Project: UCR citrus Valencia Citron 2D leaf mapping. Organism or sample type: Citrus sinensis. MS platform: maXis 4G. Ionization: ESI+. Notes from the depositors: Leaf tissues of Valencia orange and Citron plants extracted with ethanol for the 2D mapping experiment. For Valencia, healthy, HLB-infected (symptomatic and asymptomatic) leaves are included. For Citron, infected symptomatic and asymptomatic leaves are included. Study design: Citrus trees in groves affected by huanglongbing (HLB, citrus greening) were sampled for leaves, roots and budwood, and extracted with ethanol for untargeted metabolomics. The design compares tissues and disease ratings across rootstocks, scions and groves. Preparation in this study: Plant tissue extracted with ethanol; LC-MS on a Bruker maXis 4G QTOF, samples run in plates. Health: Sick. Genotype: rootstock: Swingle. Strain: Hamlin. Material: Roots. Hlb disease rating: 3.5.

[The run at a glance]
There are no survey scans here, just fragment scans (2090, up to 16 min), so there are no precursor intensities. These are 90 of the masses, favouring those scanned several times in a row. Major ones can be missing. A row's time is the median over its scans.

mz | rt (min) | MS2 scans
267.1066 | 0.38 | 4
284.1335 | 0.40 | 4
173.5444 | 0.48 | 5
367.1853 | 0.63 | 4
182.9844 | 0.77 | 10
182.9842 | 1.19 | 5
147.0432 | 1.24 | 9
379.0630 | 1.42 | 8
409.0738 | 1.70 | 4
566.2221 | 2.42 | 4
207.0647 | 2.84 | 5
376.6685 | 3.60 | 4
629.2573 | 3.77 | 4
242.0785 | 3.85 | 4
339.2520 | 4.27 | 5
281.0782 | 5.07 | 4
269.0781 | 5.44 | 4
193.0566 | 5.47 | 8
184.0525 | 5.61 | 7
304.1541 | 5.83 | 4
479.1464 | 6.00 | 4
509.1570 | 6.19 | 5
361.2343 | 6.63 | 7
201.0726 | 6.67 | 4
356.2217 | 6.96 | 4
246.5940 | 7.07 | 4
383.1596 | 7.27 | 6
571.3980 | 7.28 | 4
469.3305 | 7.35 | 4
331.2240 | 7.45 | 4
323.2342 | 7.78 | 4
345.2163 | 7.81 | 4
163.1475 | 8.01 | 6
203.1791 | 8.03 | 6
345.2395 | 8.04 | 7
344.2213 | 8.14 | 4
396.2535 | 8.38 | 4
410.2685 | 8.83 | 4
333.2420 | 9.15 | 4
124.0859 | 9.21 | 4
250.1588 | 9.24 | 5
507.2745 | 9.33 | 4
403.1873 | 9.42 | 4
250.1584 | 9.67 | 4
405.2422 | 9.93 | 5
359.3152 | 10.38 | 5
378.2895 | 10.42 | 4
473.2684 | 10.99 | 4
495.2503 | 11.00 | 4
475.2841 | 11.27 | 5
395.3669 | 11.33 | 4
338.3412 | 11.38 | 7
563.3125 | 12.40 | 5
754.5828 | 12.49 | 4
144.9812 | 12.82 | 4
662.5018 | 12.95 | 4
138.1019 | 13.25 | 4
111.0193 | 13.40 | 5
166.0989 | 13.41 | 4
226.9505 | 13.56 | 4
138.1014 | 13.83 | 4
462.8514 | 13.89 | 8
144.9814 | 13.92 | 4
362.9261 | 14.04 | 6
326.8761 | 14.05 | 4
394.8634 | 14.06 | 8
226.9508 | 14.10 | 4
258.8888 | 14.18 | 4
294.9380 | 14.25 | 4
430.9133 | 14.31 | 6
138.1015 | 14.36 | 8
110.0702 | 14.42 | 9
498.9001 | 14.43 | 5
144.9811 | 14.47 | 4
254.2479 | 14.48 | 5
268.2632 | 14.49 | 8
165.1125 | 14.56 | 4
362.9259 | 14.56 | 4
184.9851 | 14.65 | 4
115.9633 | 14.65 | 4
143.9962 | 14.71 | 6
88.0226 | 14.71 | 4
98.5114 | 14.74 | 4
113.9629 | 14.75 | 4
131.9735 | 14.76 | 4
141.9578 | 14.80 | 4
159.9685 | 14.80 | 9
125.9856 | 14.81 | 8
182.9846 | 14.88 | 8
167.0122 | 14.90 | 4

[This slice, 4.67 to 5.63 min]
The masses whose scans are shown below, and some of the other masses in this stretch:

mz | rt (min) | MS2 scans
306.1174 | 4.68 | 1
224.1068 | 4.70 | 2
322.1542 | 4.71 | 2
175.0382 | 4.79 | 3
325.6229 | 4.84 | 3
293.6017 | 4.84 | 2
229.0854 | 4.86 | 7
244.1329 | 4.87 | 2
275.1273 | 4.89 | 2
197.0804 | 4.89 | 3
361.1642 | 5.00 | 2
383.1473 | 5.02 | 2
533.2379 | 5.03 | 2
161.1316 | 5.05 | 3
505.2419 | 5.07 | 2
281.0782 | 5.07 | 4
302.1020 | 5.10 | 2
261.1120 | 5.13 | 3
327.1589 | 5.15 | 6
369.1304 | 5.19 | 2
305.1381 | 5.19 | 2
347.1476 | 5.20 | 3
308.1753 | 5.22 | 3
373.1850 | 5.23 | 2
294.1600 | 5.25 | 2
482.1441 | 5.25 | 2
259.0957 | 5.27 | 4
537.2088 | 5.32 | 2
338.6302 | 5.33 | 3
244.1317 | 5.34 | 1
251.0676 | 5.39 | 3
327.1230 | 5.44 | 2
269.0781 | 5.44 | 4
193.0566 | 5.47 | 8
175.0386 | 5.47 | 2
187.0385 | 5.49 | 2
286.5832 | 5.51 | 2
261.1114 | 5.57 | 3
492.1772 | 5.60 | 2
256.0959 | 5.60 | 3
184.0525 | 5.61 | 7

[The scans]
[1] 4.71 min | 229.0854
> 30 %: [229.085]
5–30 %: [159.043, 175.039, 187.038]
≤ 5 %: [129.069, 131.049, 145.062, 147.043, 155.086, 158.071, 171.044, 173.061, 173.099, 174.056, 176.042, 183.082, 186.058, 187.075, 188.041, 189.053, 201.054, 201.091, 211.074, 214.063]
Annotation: Composition C14H13O3+; not identified further.
Peaks:
- 129.069 C10H9+ loss of C4H4O3
- 131.049 C9H7O+ loss of C5H6O2
- 147.043 C9H7O2+ loss of C5H6O
- 155.086 C12H11+ loss of C2H2O3
- 159.043 C10H7O2+ loss of C4H6O
- 171.044 C11H7O2+ loss of C3H6O
- 175.039 C10H7O3+ loss of C4H6
- 187.038 C11H7O3+ loss of C3H6
- 187.075 C12H11O2+ loss of C2H2O
- 189.053 C11H9O3+ loss of C3H4
- 201.054 C12H9O3+ loss of C2H4
- 201.091 C13H13O2+ loss of CO
- 211.074 C14H11O2+ loss of H2O
- 229.085 C14H13O3+ (precursor)

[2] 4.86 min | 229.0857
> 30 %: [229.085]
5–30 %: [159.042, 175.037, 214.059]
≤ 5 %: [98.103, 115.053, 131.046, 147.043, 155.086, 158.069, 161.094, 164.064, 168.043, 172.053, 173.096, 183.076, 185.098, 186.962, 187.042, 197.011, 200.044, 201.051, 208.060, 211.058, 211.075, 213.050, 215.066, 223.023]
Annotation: Composition C14H13O3+; not identified further.
Peaks:
- 115.053 C9H7+ loss of C5H6O3
- 147.043 C9H7O2+ loss of C5H6O
- 155.086 C12H11+ loss of C2H2O3
- 159.042 C10H7O2+ loss of C4H6O
- 173.096 C12H13O+ loss of C2O2
- 175.037 C10H7O3+ loss of C4H6
- 211.075 C14H11O2+ loss of H2O
- 229.085 C14H13O3+ (precursor)

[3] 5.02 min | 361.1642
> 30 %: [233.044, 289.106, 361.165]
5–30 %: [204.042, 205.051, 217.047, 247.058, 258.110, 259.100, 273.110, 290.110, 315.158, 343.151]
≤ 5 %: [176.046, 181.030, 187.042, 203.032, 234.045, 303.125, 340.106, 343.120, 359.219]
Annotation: Likely formula C20H24O6 ([M+H]+, ion C20H25O6+).
Peaks:
- 217.047 C12H9O4+ loss of C8H16O2
- 233.044 C12H9O5+ loss of C8H16O
- 247.058 C13H11O5+ loss of C7H14O
- 273.110 C16H17O4+ loss of C4H8O2
- 289.106 C16H17O5+ loss of C4H8O
- 315.158 C19H23O4+ loss of CH2O2
- 343.151 C20H23O5+ loss of H2O
- 361.165 C20H25O6+ (precursor)

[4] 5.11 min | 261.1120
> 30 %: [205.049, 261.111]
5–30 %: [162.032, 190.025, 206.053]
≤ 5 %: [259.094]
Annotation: Composition C15H17O4+; not identified further. Class: Coumarins and derivatives.
Peaks:
- 205.049 C11H9O4+ loss of C4H8
- 261.111 C15H17O4+ (precursor)

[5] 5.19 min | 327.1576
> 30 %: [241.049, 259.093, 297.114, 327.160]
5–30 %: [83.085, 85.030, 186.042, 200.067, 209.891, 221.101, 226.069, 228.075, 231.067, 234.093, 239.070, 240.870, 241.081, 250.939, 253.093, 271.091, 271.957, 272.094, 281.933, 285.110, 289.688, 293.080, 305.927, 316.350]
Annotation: Best ion formula, uncertain: C20H23O4+. This scan alone may not settle the call. Some main peaks are unassigned, so the spectrum may be mixed.

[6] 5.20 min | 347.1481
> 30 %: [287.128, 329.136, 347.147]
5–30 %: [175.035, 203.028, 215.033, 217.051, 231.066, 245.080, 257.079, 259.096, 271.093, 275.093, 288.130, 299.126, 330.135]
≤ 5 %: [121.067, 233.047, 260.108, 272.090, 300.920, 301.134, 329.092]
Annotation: Likely formula C19H22O6 ([M+H]+, ion C19H23O6+). Class: Coumarins and derivatives.
Peaks:
- 215.033 C12H7O4+ loss of C7H16O2
- 231.066 C13H11O4+ loss of C6H12O2
- 245.080 C14H13O4+ loss of C5H10O2
- 257.079 C15H13O4+ loss of C4H10O2
- 259.096 C15H15O4+ loss of C4H8O2
- 271.093 C16H15O4+ loss of C3H8O2
- 287.128 C17H19O4+ loss of C2H4O2
- 299.126 C18H19O4+ loss of CH4O2
- 329.136 C19H21O5+ loss of H2O

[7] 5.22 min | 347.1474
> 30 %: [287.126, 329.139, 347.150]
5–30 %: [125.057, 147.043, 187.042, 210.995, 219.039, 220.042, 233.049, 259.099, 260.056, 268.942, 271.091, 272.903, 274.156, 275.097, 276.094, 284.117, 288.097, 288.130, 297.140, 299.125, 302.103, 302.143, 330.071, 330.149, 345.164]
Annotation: Composition C19H23O6+; not identified further. This scan alone may not settle the call. Some main peaks are unassigned, so the spectrum may be mixed.

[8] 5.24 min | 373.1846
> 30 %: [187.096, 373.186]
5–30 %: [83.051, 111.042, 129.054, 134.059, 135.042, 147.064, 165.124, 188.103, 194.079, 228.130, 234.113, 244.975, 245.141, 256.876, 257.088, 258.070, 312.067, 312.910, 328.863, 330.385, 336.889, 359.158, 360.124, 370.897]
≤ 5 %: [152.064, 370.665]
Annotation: Composition C18H29O8+; not identified further. This scan alone may not settle the call.

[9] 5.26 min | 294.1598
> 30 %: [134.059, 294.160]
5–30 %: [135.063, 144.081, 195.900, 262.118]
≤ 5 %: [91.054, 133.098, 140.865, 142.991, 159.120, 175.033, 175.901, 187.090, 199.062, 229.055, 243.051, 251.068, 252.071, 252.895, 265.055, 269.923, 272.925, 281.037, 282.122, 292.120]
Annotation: Best ion formula, uncertain: C18H20N3O+.
Peaks:
- 134.059 C8H8NO+ loss of C10H12N2
- 144.081 C10H10N+ loss of C8H10N2O
- 294.160 C18H20N3O+ (precursor)
Ranked candidates for C18H19N3O [M+H]+:
- N-[2-(1H-indol-3-yl)ethyl]-2-(methylamino)benzamide, CNc1ccccc1C(=O)NCCc1c[nH]c2ccccc12, p=13%
- 4-amino-N-[2-(1H-indol-3-yl)ethyl]-3-methylbenzamide, Cc1cc(C(=O)NCCc2c[nH]c3ccccc23)ccc1N, p=4%
- not listed, p=83%

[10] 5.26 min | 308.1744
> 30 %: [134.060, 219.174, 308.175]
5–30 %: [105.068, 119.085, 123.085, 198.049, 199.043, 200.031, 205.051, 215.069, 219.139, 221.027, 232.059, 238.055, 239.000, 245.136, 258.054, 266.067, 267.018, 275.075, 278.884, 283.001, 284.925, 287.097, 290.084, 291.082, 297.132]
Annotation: Best ion formula, uncertain: C19H22N3O+. This scan alone may not settle the call.

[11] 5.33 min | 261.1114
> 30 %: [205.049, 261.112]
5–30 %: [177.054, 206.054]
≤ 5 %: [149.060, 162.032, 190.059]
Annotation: Likely formula C15H16O4 ([M+H]+, ion C15H17O4+). Class: Coumarins and derivatives.
Peaks:
- 149.060 C9H9O2+ loss of C6H8O2
- 177.054 C10H9O3+ loss of C5H8O
- 205.049 C11H9O4+ loss of C4H8
- 261.112 C15H17O4+ (precursor)

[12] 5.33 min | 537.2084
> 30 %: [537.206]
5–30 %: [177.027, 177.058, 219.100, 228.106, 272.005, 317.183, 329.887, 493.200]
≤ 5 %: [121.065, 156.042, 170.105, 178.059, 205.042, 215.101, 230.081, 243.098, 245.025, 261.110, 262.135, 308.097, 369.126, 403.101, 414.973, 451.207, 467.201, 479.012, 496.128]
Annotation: Best ion formula, uncertain: C30H33O9+. This scan alone may not settle the call.

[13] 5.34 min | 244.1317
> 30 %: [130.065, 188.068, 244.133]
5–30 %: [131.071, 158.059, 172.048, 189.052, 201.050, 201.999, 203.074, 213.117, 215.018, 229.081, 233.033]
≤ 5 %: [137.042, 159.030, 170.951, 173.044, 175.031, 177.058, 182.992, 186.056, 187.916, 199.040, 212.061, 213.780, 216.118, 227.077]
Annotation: Best ion formula, uncertain: C15H18NO2+. This scan alone may not settle the call.

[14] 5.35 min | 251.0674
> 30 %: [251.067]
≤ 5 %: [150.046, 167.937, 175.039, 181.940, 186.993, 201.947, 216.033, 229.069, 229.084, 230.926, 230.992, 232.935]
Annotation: Composition C14H12NaO3+; not identified further. This ion alone may not settle the call.

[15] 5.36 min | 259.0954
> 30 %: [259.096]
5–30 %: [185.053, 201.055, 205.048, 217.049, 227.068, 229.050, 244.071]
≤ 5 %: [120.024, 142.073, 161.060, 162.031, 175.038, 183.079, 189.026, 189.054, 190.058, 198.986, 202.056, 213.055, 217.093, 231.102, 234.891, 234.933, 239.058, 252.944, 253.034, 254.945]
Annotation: Best ion formula, uncertain: C15H15O4+.
Peaks:
- 161.060 C10H9O2+ loss of C5H6O2
- 175.038 C10H7O3+ loss of C5H8O
- 183.079 C13H11O+ loss of C2H4O3
- 189.054 C11H9O3+ loss of C4H6O
- 201.055 C12H9O3+ loss of C3H6O
- 205.048 C11H9O4+ loss of C4H6
- 213.055 C13H9O3+ loss of C2H6O
- 217.049 C12H9O4+ loss of C3H6
- 227.068 C14H11O3+ loss of CH4O
- 229.050 C13H9O4+ loss of C2H6
- 231.102 C14H15O3+ loss of CO
- 259.096 C15H15O4+ (precursor)

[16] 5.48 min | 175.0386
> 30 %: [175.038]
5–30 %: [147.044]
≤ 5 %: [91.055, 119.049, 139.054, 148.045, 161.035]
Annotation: Composition C10H7O3+; not identified further.
Peaks:
- 91.055 C7H7+ loss of C3O3
- 119.049 C8H7O+ loss of C2O2
- 147.044 C9H7O2+ loss of CO
- 175.038 C10H7O3+ (precursor)

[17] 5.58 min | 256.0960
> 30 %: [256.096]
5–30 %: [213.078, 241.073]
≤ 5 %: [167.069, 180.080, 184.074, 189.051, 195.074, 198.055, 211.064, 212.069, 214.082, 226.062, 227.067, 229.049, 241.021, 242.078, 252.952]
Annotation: Likely formula C15H13NO3 ([M+H]+, ion C15H14NO3+).
Peaks:
- 167.069 C9H11O3+ loss of C6H3N
- 180.080 C13H10N+ loss of C2H4O3
- 198.055 C12H8NO2+ loss of C3H6O
- 212.069 C13H10NO2+ loss of C2H4O
- 227.067 C14H11O3+ loss of CH3N
- 256.096 C15H14NO3+ (precursor)

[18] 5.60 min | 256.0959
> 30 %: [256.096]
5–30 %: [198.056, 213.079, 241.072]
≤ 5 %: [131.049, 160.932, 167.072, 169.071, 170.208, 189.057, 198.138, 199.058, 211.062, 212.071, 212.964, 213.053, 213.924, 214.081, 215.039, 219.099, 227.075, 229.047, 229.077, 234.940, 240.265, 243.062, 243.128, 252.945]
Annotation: Likely formula C15H13NO3 ([M+H]+, ion C15H14NO3+).
Peaks:
- 198.056 C12H8NO2+ loss of C3H6O
- 212.071 C13H10NO2+ loss of C2H4O
- 213.053 C13H9O3+ loss of C2H5N
- 256.096 C15H14NO3+ (precursor)

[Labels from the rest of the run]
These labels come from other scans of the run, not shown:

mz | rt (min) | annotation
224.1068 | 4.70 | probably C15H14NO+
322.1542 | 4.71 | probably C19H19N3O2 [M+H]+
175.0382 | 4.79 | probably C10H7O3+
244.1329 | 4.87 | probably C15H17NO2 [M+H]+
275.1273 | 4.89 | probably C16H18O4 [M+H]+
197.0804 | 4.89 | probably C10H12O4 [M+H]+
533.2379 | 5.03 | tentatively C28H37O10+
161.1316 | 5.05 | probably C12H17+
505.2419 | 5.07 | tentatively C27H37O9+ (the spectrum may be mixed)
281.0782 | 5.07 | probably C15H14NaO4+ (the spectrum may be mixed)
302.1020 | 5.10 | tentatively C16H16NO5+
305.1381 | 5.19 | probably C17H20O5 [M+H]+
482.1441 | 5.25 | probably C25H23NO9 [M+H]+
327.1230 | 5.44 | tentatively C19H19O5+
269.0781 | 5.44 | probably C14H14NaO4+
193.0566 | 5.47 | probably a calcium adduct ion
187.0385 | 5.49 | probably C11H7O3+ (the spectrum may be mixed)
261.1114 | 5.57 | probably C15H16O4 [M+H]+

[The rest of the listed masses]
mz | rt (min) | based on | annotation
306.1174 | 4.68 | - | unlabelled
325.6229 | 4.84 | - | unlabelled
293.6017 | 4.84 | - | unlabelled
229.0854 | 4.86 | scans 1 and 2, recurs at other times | C14H13O3+ (perhaps background, or a peak's tail)
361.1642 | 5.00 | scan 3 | probably C20H24O6 [M+H]+
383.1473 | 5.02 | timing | probably [M+Na]+ of the molecule that gives 361.1642 (C20H24O6)
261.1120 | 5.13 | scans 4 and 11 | probably C15H16O4 [M+H]+
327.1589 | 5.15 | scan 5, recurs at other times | tentatively C20H23O4+ (the spectrum may be mixed) (perhaps background, or a peak's tail)
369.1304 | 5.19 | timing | probably [M+Na]+ of the molecule that gives 347.1476 (C19H22O6)
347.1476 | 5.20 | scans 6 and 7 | probably C19H22O6 [M+H]+
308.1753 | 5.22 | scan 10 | tentatively C19H22N3O+
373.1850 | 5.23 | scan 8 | probably C18H29O8+
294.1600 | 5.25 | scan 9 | tentatively C18H20N3O+
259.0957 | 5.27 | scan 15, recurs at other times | tentatively C15H15O4+ (perhaps background, or a peak's tail)
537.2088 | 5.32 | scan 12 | tentatively C30H33O9+
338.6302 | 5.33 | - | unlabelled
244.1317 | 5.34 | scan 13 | tentatively C15H18NO2+
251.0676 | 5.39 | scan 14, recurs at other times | probably C14H12NaO3+ (perhaps background, or a peak's tail)
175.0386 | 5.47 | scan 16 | C10H7O3+
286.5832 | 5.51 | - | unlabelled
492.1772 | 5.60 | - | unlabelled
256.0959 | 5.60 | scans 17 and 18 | probably C15H13NO3 [M+H]+
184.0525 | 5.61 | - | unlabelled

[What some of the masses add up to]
- At 5.00 min, 2 masses probably come from one molecule, C20H24O6: 361.1642 [M+H]+ and 383.1473 [M+Na]+.
- At 5.20 min, 2 masses probably come from one molecule, C19H22O6: 347.1476 [M+H]+ and 369.1304 [M+Na]+.